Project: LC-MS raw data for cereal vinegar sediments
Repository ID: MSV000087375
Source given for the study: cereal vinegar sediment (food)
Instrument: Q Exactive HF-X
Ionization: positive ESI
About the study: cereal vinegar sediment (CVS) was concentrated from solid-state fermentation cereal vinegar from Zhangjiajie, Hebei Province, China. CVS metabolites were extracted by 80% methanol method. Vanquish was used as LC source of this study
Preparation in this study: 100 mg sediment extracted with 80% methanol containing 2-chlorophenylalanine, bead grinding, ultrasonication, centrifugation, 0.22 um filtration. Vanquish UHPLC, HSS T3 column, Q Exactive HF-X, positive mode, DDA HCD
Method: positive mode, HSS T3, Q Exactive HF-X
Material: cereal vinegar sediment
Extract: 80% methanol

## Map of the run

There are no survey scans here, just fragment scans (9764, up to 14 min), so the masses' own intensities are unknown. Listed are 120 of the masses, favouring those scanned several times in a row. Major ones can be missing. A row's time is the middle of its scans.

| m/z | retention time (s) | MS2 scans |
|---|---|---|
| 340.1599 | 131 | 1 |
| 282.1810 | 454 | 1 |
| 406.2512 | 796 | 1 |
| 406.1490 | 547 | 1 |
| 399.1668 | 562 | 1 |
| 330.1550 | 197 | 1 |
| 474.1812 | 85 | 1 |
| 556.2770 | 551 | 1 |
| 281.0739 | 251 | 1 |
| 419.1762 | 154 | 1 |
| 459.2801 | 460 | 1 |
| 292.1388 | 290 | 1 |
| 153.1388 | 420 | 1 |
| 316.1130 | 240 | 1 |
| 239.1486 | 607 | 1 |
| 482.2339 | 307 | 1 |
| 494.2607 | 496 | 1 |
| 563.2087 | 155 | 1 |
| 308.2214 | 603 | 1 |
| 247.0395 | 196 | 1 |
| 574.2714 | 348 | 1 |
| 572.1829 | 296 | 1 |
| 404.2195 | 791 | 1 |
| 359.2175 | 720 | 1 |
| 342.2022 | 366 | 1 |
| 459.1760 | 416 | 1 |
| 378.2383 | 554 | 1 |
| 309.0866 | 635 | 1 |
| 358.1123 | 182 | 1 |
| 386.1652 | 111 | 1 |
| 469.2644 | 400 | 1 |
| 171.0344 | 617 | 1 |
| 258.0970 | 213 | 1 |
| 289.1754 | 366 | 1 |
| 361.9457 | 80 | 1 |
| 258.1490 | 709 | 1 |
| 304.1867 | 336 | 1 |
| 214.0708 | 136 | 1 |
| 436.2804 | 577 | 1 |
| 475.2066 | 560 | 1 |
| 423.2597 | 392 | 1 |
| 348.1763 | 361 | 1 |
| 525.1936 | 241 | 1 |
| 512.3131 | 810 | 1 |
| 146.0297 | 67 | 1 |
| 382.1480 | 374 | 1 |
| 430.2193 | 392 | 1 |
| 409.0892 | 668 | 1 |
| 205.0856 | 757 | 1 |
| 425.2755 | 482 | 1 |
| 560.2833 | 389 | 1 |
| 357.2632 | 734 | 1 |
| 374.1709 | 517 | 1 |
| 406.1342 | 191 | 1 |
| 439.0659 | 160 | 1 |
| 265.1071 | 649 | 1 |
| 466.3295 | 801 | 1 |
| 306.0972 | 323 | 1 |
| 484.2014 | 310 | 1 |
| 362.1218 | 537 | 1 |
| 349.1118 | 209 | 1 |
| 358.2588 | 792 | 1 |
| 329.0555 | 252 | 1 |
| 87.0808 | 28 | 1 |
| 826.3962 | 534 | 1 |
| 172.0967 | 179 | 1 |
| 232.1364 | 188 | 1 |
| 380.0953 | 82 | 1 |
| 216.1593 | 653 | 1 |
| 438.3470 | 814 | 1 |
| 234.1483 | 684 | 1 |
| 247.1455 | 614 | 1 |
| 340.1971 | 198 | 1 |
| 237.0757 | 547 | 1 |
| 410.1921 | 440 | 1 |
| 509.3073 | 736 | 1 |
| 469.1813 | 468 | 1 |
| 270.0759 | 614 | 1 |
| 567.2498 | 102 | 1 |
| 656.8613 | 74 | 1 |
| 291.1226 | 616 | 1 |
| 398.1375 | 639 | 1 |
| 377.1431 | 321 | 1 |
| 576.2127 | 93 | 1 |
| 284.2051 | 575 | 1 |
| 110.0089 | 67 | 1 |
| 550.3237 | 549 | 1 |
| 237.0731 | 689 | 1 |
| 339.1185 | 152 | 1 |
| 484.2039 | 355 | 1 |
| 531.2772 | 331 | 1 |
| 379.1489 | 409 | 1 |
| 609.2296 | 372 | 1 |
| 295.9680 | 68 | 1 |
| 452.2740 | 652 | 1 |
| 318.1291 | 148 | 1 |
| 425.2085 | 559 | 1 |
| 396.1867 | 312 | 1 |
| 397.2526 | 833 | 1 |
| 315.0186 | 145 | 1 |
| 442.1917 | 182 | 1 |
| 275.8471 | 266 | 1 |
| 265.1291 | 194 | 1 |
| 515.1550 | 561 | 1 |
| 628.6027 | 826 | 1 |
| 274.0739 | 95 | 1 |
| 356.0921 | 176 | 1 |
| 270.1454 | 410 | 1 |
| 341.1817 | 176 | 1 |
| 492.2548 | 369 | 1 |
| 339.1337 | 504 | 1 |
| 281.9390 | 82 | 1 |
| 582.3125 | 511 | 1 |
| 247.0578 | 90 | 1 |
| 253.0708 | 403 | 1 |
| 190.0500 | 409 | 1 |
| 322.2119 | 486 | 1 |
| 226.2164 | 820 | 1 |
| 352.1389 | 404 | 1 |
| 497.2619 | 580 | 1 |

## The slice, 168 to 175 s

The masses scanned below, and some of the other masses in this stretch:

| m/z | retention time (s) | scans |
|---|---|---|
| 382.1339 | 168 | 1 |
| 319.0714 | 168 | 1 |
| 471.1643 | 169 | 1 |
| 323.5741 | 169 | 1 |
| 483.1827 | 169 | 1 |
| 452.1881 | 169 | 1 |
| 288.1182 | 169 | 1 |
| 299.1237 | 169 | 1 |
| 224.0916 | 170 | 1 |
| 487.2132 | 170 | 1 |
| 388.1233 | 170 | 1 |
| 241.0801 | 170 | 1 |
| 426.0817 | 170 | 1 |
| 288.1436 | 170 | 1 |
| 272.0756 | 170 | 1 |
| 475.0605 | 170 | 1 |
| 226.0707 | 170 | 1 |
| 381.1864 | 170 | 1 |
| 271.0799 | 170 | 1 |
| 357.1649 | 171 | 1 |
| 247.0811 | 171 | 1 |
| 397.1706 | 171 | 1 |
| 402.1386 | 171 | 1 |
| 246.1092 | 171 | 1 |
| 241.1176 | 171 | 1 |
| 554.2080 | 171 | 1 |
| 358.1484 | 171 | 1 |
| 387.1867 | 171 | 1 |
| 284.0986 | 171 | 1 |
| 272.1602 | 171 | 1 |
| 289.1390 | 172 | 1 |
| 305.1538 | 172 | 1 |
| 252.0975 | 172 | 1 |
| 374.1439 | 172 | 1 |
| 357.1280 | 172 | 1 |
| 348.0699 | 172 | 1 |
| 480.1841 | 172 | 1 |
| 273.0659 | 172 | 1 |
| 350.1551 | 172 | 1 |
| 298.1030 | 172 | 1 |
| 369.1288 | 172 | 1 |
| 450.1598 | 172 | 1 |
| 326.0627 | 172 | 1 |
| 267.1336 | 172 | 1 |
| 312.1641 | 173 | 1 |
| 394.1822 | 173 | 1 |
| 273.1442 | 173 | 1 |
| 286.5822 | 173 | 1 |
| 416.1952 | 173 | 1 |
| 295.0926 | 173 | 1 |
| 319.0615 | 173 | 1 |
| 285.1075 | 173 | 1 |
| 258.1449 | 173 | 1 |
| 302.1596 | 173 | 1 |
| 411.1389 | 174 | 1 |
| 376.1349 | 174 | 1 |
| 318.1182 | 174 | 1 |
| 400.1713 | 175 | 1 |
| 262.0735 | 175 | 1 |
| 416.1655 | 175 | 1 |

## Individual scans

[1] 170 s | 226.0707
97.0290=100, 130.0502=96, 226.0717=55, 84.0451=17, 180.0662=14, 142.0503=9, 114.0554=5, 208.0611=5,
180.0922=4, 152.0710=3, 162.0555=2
Composition C10H12NO5+; not identified further. Estimated probability 1.00. Likely class: Carboxylic acids and derivatives.
Fragment ions: 84.0451: C4H6NO+ (loss of C6H6O4); 97.0290: C5H5O2+ (loss of C5H7NO3); 114.0554: C5H8NO2+ (loss of C5H4O3); 130.0502: C5H8NO3+ (loss of C5H4O2); 142.0503: C6H8NO3+ (loss of C4H4O2); 180.0662: C9H10NO3+ (loss of CH2O2); 208.0611: C10H10NO4+ (loss of H2O); 226.0717: C10H12NO5+ (precursor)

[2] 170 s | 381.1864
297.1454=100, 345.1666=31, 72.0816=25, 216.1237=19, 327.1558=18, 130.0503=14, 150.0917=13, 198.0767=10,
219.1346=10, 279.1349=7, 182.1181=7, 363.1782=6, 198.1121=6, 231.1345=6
C15H29N2O9+; most likely C15H28N2O9 as [M+H]+. No structure assigned. Estimated probability 0.94. Likely class: Carboxylic acids and derivatives.
Fragment ions: 72.0816: C4H10N+; 130.0503: C5H8NO3+; 150.0917: C9H12NO+; 182.1181: C10H16NO2+ (loss of C5H13NO7); 198.0767: C9H12NO4+; 216.1237: C10H18NO4+ (loss of C5H11NO5); 219.1346: C9H19N2O4+ (loss of C6H10O5); 231.1345: C10H19N2O4+ (loss of C5H10O5); 279.1349: C14H19N2O4+; 297.1454: C14H21N2O5+; 327.1558: C15H23N2O6+ (loss of 3 H2O); 345.1666: C15H25N2O7+ (loss of 2 H2O); 363.1782: C15H27N2O8+ (loss of H2O)

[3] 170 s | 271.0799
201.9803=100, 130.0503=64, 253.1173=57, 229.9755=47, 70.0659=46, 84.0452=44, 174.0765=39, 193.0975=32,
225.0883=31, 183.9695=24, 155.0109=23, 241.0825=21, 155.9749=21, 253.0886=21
Small ions: 130.0503 C5H8NO3+, 84.0452 C4H6NO+, 70.0659 C4H8N+. Commonly read as 84.0452 (glutamate or glutamine fragment), 70.0659 (proline immonium), though other structures fit.

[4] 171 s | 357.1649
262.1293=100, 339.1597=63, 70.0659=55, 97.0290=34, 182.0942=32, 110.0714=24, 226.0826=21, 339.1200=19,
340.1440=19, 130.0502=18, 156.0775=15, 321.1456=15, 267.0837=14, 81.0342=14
Losses from the precursor: 2 H2O to 321.1456. Small ions: 156.0775 C6H10N3O2+, 130.0502 C5H8NO3+, 110.0714 C5H8N3+, 97.0290 C5H5O2+, 81.0342 C5H5O+, 70.0659 C4H8N+. Commonly read as 110.0714 (histidine immonium), 70.0659 (proline immonium), though other structures fit.

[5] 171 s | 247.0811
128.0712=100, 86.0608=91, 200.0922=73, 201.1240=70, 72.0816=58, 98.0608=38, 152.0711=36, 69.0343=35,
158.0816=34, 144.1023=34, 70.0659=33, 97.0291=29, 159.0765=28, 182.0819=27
Small ions: 152.0711 C8H10NO2+, 128.0712 C6H10NO2+, 98.0608 C5H8NO+, 97.0291 C5H5O2+, 86.0608 C4H8NO+, 72.0816 C4H10N+, 70.0659 C4H8N+, 69.0343 C4H5O+. Commonly read as 70.0659 (proline immonium), though other structures fit.

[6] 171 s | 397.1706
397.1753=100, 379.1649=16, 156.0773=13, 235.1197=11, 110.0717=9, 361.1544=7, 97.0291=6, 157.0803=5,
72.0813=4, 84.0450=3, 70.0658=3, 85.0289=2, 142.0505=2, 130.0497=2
Losses from the precursor: C6H10O5 to 235.1197. Small ions: 156.0773 C6H10N3O2+, 142.0505 C6H8NO3+, 110.0717 C5H8N3+, 97.0291 C5H5O2+, 85.0289 C4H5O2+, 84.0450 C4H6NO+, 72.0813 C4H10N+, 70.0658 C4H8N+. Commonly read as 110.0717 (histidine immonium), 84.0450 (glutamate or glutamine fragment), 70.0658 (proline immonium), though other structures fit.

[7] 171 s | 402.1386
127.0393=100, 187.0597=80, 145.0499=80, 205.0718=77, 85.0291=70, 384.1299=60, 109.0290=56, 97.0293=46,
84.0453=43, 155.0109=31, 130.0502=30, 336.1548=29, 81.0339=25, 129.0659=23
Best ion formula, uncertain: C17H24NO10+. Estimated probability 0.54.
Fragment ions: 81.0339: C5H5O+; 84.0453: C4H6NO+; 85.0291: C4H5O2+; 97.0293: C5H5O2+; 109.0290: C6H5O2+; 127.0393: C6H7O3+; 130.0502: C5H8NO3+; 145.0499: C6H9O4+; 205.0718: C8H13O6+ (loss of C9H11NO4); 384.1299: C17H22NO9+ (loss of H2O)

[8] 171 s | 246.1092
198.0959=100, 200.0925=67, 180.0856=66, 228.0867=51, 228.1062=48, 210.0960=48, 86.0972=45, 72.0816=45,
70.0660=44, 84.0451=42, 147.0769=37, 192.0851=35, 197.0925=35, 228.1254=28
Small ions: 147.0769 C5H11N2O3+, 86.0972 C5H12N+, 84.0451 C4H6NO+, 72.0816 C4H10N+, 70.0660 C4H8N+. Commonly read as 86.0972 (leucine or isoleucine immonium), 84.0451 (glutamate or glutamine fragment), 70.0660 (proline immonium), though other structures fit.

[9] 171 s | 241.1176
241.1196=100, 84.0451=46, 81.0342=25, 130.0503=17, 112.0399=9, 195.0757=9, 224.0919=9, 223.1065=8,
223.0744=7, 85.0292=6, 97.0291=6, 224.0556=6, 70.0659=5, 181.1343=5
C11H17N2O4+; most likely C11H16N2O4 as [M+H]+. No structure assigned. Estimated probability 0.83. Likely class: Carboxylic acids and derivatives.
Fragment ions: 70.0659: C4H8N+ (loss of C7H9NO4); 81.0342: C5H5O+ (loss of C6H12N2O3); 84.0451: C4H6NO+ (loss of C7H11NO3); 85.0292: C4H5O2+ (loss of C7H12N2O2); 97.0291: C5H5O2+ (loss of C6H12N2O2); 112.0399: C5H6NO2+ (loss of C6H11NO2); 130.0503: C5H8NO3+ (loss of C6H9NO); 224.0919: C11H14NO4+ (loss of NH3); 241.1196: C11H17N2O4+ (precursor)

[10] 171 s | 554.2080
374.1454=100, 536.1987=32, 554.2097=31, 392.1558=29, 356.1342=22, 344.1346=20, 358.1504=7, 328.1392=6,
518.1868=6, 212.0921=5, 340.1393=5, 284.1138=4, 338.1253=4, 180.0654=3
Losses from the precursor: C6H12O6 to 374.1454.

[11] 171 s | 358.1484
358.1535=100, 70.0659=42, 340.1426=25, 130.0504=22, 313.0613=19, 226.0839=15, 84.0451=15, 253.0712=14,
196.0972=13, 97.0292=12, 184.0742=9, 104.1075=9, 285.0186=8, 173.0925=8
Losses from the precursor: C6H10O5 to 196.0972. Small ions: 173.0925 C7H13N2O3+, 130.0504 C5H8NO3+, 104.1075 C5H14NO+, 97.0292 C5H5O2+, 84.0451 C4H6NO+, 70.0659 C4H8N+. Commonly read as 104.1075 (choline), 84.0451 (glutamate or glutamine fragment), 70.0659 (proline immonium), though other structures fit.

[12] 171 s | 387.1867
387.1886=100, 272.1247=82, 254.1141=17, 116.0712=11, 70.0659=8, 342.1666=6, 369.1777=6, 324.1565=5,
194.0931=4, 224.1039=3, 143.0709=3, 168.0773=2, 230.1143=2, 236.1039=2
C16H27N4O7+; most likely C16H26N4O7 as [M+H]+. No structure assigned. Estimated probability 0.88. Likely class: Carboxylic acids and derivatives.
Fragment ions: 70.0659: C4H8N+; 116.0712: C5H10NO2+; 194.0931: C9H12N3O2+ (loss of C7H15NO5); 254.1141: C11H16N3O4+ (loss of C5H11NO3); 272.1247: C11H18N3O5+ (loss of C5H9NO2); 324.1565: C15H22N3O5+ (loss of CH5NO2); 342.1666: C15H24N3O6+ (loss of CH3NO); 369.1777: C16H25N4O6+ (loss of H2O); 387.1886: C16H27N4O7+ (precursor)

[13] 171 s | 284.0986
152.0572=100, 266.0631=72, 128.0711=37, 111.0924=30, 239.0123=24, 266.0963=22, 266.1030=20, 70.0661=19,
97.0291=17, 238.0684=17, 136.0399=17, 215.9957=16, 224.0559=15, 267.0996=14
Best ion formula, uncertain: C10H14N5O5+. Estimated probability 0.57.
Fragment ions: 70.0661: C4H8N+; 97.0291: C5H5O2+ (loss of C5H9N5O3); 111.0924: C6H11N2+ (loss of C4H3N3O5); 128.0711: C6H10NO2+ (loss of C4H4N4O3); 136.0399: C7H6NO2+ (loss of C3H8N4O3); 152.0572: C5H6N5O+ (loss of C5H8O4)

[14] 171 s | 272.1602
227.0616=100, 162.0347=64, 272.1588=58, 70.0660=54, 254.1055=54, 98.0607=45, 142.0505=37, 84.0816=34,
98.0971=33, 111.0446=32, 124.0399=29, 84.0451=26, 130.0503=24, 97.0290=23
Best ion formula, uncertain: C12H22N3O4+. Another ion of the same compound would help confirm this. Estimated probability 0.86.
Fragment ions: 70.0660: C4H8N+; 84.0451: C4H6NO+ (loss of C8H16N2O3); 84.0816: C5H10N+ (loss of C7H12N2O4); 97.0290: C5H5O2+ (loss of C7H17N3O2); 98.0607: C5H8NO+ (loss of C7H14N2O3); 98.0971: C6H12N+ (loss of C6H10N2O4); 111.0446: C6H7O2+ (loss of C6H15N3O2); 124.0399: C6H6NO2+ (loss of C6H16N2O2); 130.0503: C5H8NO3+ (loss of C7H14N2O); 142.0505: C6H8NO3+ (loss of C6H14N2O); 272.1588: C12H22N3O4+ (precursor)

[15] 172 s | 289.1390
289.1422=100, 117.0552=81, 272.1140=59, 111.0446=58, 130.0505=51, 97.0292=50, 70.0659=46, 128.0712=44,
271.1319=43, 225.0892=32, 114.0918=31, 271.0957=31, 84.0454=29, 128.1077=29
Composition C12H21N2O6+; not identified further. Estimated probability 0.99.
Fragment ions: 70.0659: C4H8N+; 84.0454: C4H6NO+; 97.0292: C5H5O2+ (loss of C7H16N2O4); 111.0446: C6H7O2+ (loss of C6H14N2O4); 114.0918: C6H12NO+ (loss of C6H9NO5); 117.0552: C5H9O3+ (loss of C7H12N2O3); 128.0712: C6H10NO2+ (loss of C6H11NO4); 128.1077: C7H14NO+ (loss of C5H7NO5); 130.0505: C5H8NO3+ (loss of C7H13NO3); 272.1140: C12H18NO6+ (loss of NH3); 289.1422: C12H21N2O6+ (precursor)

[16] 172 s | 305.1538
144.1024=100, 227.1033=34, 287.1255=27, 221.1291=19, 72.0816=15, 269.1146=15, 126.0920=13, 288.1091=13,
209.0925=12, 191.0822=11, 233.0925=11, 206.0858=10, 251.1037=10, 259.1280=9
Best ion formula, uncertain: C12H22N3O6+. What was isolated is the M+1 isotope of that ion. Estimated probability 0.52.

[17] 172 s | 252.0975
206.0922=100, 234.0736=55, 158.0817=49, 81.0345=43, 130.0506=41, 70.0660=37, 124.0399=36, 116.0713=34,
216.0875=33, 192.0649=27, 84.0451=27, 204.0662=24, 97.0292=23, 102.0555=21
Losses from the precursor: CH2O2 to 206.0922. Small ions: 158.0817 C7H12NO3+, 130.0506 C5H8NO3+, 124.0399 C6H6NO2+, 116.0713 C5H10NO2+, 102.0555 C4H8NO2+, 97.0292 C5H5O2+, 84.0451 C4H6NO+, 81.0345 C5H5O+, 70.0660 C4H8N+. Commonly read as 84.0451 (glutamate or glutamine fragment), 70.0660 (proline immonium), though other structures fit.

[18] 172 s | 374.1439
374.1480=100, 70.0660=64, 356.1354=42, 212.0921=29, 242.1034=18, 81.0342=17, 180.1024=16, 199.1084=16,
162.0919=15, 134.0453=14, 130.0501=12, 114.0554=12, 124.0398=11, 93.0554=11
Level 4: C16H24NO9+.
Fragment ions: 70.0660: C4H8N+; 81.0342: C5H5O+; 93.0554: C3H9O3+; 114.0554: C5H8NO2+; 124.0398: C6H6NO2+; 130.0501: C5H8NO3+; 134.0453: C4H8NO4+; 162.0919: C10H12NO+; 180.1024: C10H14NO2+ (loss of C6H10O7); 212.0921: C10H14NO4+ (loss of C6H10O5); 242.1034: C11H16NO5+ (loss of C5H8O4); 356.1354: C16H22NO8+ (loss of H2O); 374.1480: C16H24NO9+ (precursor)

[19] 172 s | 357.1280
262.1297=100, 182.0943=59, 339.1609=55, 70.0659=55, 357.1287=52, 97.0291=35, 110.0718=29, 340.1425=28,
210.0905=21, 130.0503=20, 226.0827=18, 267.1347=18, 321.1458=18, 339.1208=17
Small ions: 130.0503 C5H8NO3+, 110.0718 C5H8N3+, 97.0291 C5H5O2+, 70.0659 C4H8N+. Commonly read as 110.0718 (histidine immonium), 70.0659 (proline immonium), though other structures fit.

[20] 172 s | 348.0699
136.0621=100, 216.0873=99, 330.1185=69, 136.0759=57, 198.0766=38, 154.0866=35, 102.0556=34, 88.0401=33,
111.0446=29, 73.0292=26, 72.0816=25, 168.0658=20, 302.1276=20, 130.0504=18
[M+H]+ of C10H14N5O7P; a weak lead is adenosine 5'-monophosphate, Nc1ncnc2c1ncn2C1OC(COP(=O)(O)O)C(O)C1O or something close to it. Estimated probability 0.52.
Candidates for C10H14N5O7P [M+H]+, with the chance of each: adenosine 5'-monophosphate, Nc1ncnc2c1ncn2C1OC(COP(=O)(O)O)C(O)C1O, p=0.24; 2'-Adenylic acid, Nc1ncnc2c1ncn2C1OC(CO)C(O)C1OP(=O)(O)O, p=0.04; 7-(5-O-phosphono-ribofuranosyl)-7H-purin-2-amine, N=c1nc2ncn(C3OC(COP(=O)(O)O)C(O)C3O)c2c[nH]1, p=0.03; something else, p=0.69
Fragment ions: 72.0816: C4H10N+; 73.0292: C3H5O2+; 88.0401: C3H6NO2+; 102.0556: C4H8NO2+; 111.0446: C6H7O2+; 130.0504: C5H8NO3+; 136.0621: C5H6N5+

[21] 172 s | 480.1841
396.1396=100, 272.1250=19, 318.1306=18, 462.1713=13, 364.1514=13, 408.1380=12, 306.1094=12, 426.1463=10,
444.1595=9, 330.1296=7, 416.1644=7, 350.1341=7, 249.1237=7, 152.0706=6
C18H30N3O12+; most likely C18H29N3O12 as [M+H]+. No structure assigned. Estimated probability 0.71.
Fragment ions: 152.0706: C8H10NO2+; 249.1237: C13H17N2O3+; 272.1250: C11H18N3O5+; 318.1306: C12H20N3O7+ (loss of C6H10O5); 364.1514: C17H22N3O6+; 396.1396: C14H24N2O11+•; 408.1380: C15H24N2O11+•

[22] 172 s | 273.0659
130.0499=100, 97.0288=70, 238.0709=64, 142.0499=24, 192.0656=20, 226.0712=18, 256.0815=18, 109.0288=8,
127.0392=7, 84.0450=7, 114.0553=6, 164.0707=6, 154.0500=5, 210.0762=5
Ranked ion formulas (unconfirmed): C9H13N4O4S+ 0.20. Small ions: 142.0499 C6H8NO3+, 130.0499 C5H8NO3+, 114.0553 C5H8NO2+, 109.0288 C6H5O2+, 97.0288 C5H5O2+, 84.0450 C4H6NO+.

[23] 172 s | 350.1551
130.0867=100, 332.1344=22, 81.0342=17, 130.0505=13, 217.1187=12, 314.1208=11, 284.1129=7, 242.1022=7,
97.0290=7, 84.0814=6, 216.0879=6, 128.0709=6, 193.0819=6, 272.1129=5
Best ion formula, uncertain: C13H24N3O8+. Estimated probability 0.56.
Fragment ions: 81.0342: C5H5O+; 84.0814: C5H10N+; 97.0290: C5H5O2+; 128.0709: C6H10NO2+; 130.0505: C5H8NO3+; 130.0867: C6H12NO2+; 193.0819: C6H13N2O5+ (loss of C7H11NO3); 216.0879: C9H14NO5+ (loss of C4H10N2O3); 217.1187: C9H17N2O4+ (loss of C4H7NO4)

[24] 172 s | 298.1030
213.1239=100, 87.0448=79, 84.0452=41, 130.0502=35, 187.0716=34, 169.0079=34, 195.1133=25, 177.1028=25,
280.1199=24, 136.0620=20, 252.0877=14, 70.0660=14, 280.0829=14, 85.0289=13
Small ions: 136.0620 C5H6N5+, 130.0502 C5H8NO3+, 87.0448 C4H7O2+, 85.0289 C4H5O2+, 84.0452 C4H6NO+, 70.0660 C4H8N+. Commonly read as 136.0620 (protonated adenine), 84.0452 (glutamate or glutamine fragment), though other structures fit.

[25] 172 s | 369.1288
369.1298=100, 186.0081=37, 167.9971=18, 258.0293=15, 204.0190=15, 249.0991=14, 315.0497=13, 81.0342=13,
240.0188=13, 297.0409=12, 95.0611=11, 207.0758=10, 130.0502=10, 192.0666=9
Small ions: 130.0502 C5H8NO3+, 95.0611 C5H7N2+, 81.0342 C5H5O+.

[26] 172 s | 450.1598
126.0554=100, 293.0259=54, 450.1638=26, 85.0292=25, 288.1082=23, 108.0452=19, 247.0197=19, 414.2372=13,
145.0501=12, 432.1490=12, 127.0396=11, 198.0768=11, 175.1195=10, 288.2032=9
Losses from the precursor: C6H10O5 to 288.1082, C12H20O10 to 126.0554. Small ions: 145.0501 C6H9O4+, 127.0396 C6H7O3+, 126.0554 C6H8NO2+, 108.0452 C6H6NO+, 85.0292 C4H5O2+.

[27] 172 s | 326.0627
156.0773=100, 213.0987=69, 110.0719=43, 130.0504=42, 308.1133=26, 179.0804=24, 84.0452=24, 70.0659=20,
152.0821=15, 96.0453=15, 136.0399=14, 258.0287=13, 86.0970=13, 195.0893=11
Small ions: 156.0773 C6H10N3O2+, 152.0821 C7H10N3O+, 130.0504 C5H8NO3+, 110.0719 C5H8N3+, 96.0453 C5H6NO+, 86.0970 C5H12N+, 84.0452 C4H6NO+, 70.0659 C4H8N+. Commonly read as 110.0719 (histidine immonium), 84.0452 (glutamate or glutamine fragment), 70.0659 (proline immonium), though other structures fit.

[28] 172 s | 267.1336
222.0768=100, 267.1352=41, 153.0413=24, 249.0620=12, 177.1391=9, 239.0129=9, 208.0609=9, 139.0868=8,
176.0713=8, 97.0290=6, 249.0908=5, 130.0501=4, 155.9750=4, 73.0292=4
Best ion formula, uncertain: C13H19N2O4+. The call may need more than this one scan. Estimated probability 0.58.
Fragment ions: 97.0290: C5H5O2+ (loss of C8H14N2O2); 130.0501: C5H8NO3+ (loss of C8H11NO); 139.0868: C7H11N2O+ (loss of C6H8O3); 176.0713: C10H10NO2+ (loss of C3H9NO2); 177.1391: C11H17N2+ (loss of C2H2O4); 208.0609: C10H10NO4+ (loss of C3H9N); 222.0768: C11H12NO4+ (loss of C2H7N); 267.1352: C13H19N2O4+ (precursor)

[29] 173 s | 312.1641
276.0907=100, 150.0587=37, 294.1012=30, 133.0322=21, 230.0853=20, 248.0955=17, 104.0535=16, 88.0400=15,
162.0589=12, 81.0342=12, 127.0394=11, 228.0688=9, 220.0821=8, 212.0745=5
Small ions: 127.0394 C6H7O3+, 88.0400 C3H6NO2+, 81.0342 C5H5O+.

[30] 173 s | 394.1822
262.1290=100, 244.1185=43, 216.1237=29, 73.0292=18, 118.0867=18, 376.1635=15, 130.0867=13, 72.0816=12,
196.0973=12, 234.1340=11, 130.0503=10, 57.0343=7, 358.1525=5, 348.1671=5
C15H28N3O9+; most likely C15H27N3O9 as [M+H]+. No structure assigned. Estimated probability 0.81.
Fragment ions: 57.0343: C3H5O+; 72.0816: C4H10N+; 73.0292: C3H5O2+; 118.0867: C5H12NO2+; 130.0503: C5H8NO3+; 130.0867: C6H12NO2+; 196.0973: C10H14NO3+ (loss of C5H14N2O6); 216.1237: C10H18NO4+ (loss of C5H10N2O5); 234.1340: C10H20NO5+ (loss of C5H8N2O4); 244.1185: C11H18NO5+ (loss of C4H10N2O4); 262.1290: C11H20NO6+ (loss of C4H8N2O3)

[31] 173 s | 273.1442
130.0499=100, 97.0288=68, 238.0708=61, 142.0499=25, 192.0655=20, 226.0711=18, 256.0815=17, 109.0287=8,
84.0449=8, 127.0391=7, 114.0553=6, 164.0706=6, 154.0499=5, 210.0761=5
Composition C12H21N2O5+; not identified further. Another ion of the same compound would help confirm this. Estimated probability 0.93.
Fragment ions: 84.0449: C4H6NO+ (loss of C8H15NO4); 97.0288: C5H5O2+ (loss of C7H16N2O3); 109.0287: C6H5O2+ (loss of C6H16N2O3); 114.0553: C5H8NO2+ (loss of C7H13NO3); 127.0391: C6H7O3+ (loss of C6H14N2O2); 130.0499: C5H8NO3+ (loss of C7H13NO2); 142.0499: C6H8NO3+ (loss of C6H13NO2); 154.0499: C7H8NO3+ (loss of C5H13NO2); 164.0706: C9H10NO2+; 192.0655: C10H10NO3+; 210.0761: C10H12NO4+

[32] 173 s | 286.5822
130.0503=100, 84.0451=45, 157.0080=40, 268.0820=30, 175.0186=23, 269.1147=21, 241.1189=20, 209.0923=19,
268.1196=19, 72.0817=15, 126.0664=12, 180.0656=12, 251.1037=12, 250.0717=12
Small ions: 84.0451 C4H6NO+. Commonly read as 84.0451 (glutamate or glutamine fragment), though other structures fit.

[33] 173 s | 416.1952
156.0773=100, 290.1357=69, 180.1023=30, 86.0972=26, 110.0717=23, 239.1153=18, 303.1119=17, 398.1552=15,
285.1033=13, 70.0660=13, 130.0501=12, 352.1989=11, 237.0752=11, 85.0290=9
Best ion formula, uncertain: C17H30N5O5S+. Estimated probability 0.51.
Fragment ions: 70.0660: C4H8N+; 85.0290: C4H5O2+; 86.0972: C5H12N+; 110.0717: C5H8N3+; 130.0501: C5H8NO3+; 156.0773: C6H10N3O2+; 180.1023: C10H14NO2+; 239.1153: C10H15N4O3+ (loss of C7H15NO2S); 285.1033: C11H17N4O3S+ (loss of C6H13NO2); 352.1989: C16H26N5O4+ (loss of CH4OS)

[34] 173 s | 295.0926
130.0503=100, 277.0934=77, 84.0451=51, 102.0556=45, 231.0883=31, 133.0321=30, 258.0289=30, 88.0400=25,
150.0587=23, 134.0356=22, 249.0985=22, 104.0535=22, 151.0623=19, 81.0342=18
Small ions: 151.0623 C6H7N4O+, 130.0503 C5H8NO3+, 102.0556 C4H8NO2+, 88.0400 C3H6NO2+, 84.0451 C4H6NO+, 81.0342 C5H5O+. Commonly read as 84.0451 (glutamate or glutamine fragment), though other structures fit.

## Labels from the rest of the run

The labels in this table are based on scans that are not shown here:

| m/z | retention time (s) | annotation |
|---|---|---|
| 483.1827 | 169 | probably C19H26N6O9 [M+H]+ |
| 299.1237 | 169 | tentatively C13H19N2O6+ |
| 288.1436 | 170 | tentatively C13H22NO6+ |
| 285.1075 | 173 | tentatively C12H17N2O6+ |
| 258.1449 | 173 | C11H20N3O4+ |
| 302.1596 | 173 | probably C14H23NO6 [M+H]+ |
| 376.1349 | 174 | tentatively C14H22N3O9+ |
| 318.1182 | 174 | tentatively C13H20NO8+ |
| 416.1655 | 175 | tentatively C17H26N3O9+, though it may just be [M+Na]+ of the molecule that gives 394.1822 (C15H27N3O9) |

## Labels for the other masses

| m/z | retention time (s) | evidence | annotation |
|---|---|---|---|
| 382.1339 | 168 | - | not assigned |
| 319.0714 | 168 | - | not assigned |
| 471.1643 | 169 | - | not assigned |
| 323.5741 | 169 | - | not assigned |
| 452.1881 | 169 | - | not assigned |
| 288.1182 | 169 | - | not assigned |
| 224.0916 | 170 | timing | probably [M+H-NH3]+ of the molecule that gives 241.1176 (C11H16N2O4) |
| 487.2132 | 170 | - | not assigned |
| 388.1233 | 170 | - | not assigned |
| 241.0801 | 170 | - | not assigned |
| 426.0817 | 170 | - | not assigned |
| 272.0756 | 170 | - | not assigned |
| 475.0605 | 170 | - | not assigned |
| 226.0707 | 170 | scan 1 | C10H12NO5+ |
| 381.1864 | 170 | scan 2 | probably C15H28N2O9 [M+H]+ |
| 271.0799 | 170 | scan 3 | not assigned |
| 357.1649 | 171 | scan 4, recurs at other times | not assigned (perhaps background, or a peak's tail) |
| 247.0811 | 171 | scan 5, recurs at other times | not assigned (perhaps background, or a peak's tail) |
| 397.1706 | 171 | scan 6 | not assigned |
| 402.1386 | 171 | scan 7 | tentatively C17H24NO10+ |
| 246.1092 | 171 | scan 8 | not assigned |
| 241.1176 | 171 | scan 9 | probably C11H16N2O4 [M+H]+ |
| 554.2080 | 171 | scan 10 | not assigned |
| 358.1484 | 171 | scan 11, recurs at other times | not assigned (perhaps background, or a peak's tail) |
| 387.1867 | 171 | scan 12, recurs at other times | probably C16H26N4O7 [M+H]+ (perhaps background, or a peak's tail) |
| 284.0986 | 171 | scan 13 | tentatively C10H14N5O5+ |
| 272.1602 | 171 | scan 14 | tentatively C12H22N3O4+ |
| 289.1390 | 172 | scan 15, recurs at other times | C12H21N2O6+ (perhaps background, or a peak's tail) |
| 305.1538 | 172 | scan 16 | perhaps an isotope peak of C12H22N3O6+ |
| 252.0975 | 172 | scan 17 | not assigned |
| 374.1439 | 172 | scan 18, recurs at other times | C16H24NO9+ (perhaps background, or a peak's tail) |
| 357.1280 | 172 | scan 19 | not assigned |
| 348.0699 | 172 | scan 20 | tentatively adenosine 5'-monophosphate or an isomer, C10H14N5O7P [M+H]+ |
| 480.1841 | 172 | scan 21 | probably C18H29N3O12 [M+H]+ |
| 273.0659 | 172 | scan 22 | not assigned |
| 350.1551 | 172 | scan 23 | tentatively C13H24N3O8+ |
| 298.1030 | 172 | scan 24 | not assigned |
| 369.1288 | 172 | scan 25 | not assigned |
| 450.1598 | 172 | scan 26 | not assigned |
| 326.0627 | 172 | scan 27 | not assigned |
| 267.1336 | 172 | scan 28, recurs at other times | tentatively C13H19N2O4+ (perhaps background, or a peak's tail) |
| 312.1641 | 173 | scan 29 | not assigned |
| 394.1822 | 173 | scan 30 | probably C15H27N3O9 [M+H]+ |
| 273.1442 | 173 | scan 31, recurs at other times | probably C12H21N2O5+ (perhaps background, or a peak's tail) |
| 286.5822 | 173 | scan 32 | not assigned |
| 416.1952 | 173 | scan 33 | tentatively C17H30N5O5S+ |
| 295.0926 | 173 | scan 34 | not assigned |
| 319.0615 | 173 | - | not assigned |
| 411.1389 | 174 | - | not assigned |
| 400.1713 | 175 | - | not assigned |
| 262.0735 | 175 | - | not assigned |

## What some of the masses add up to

- At 171 s, 2 masses probably come from one molecule, C11H16N2O4: 241.1176 [M+H]+ and 224.0916 [M+H-NH3]+.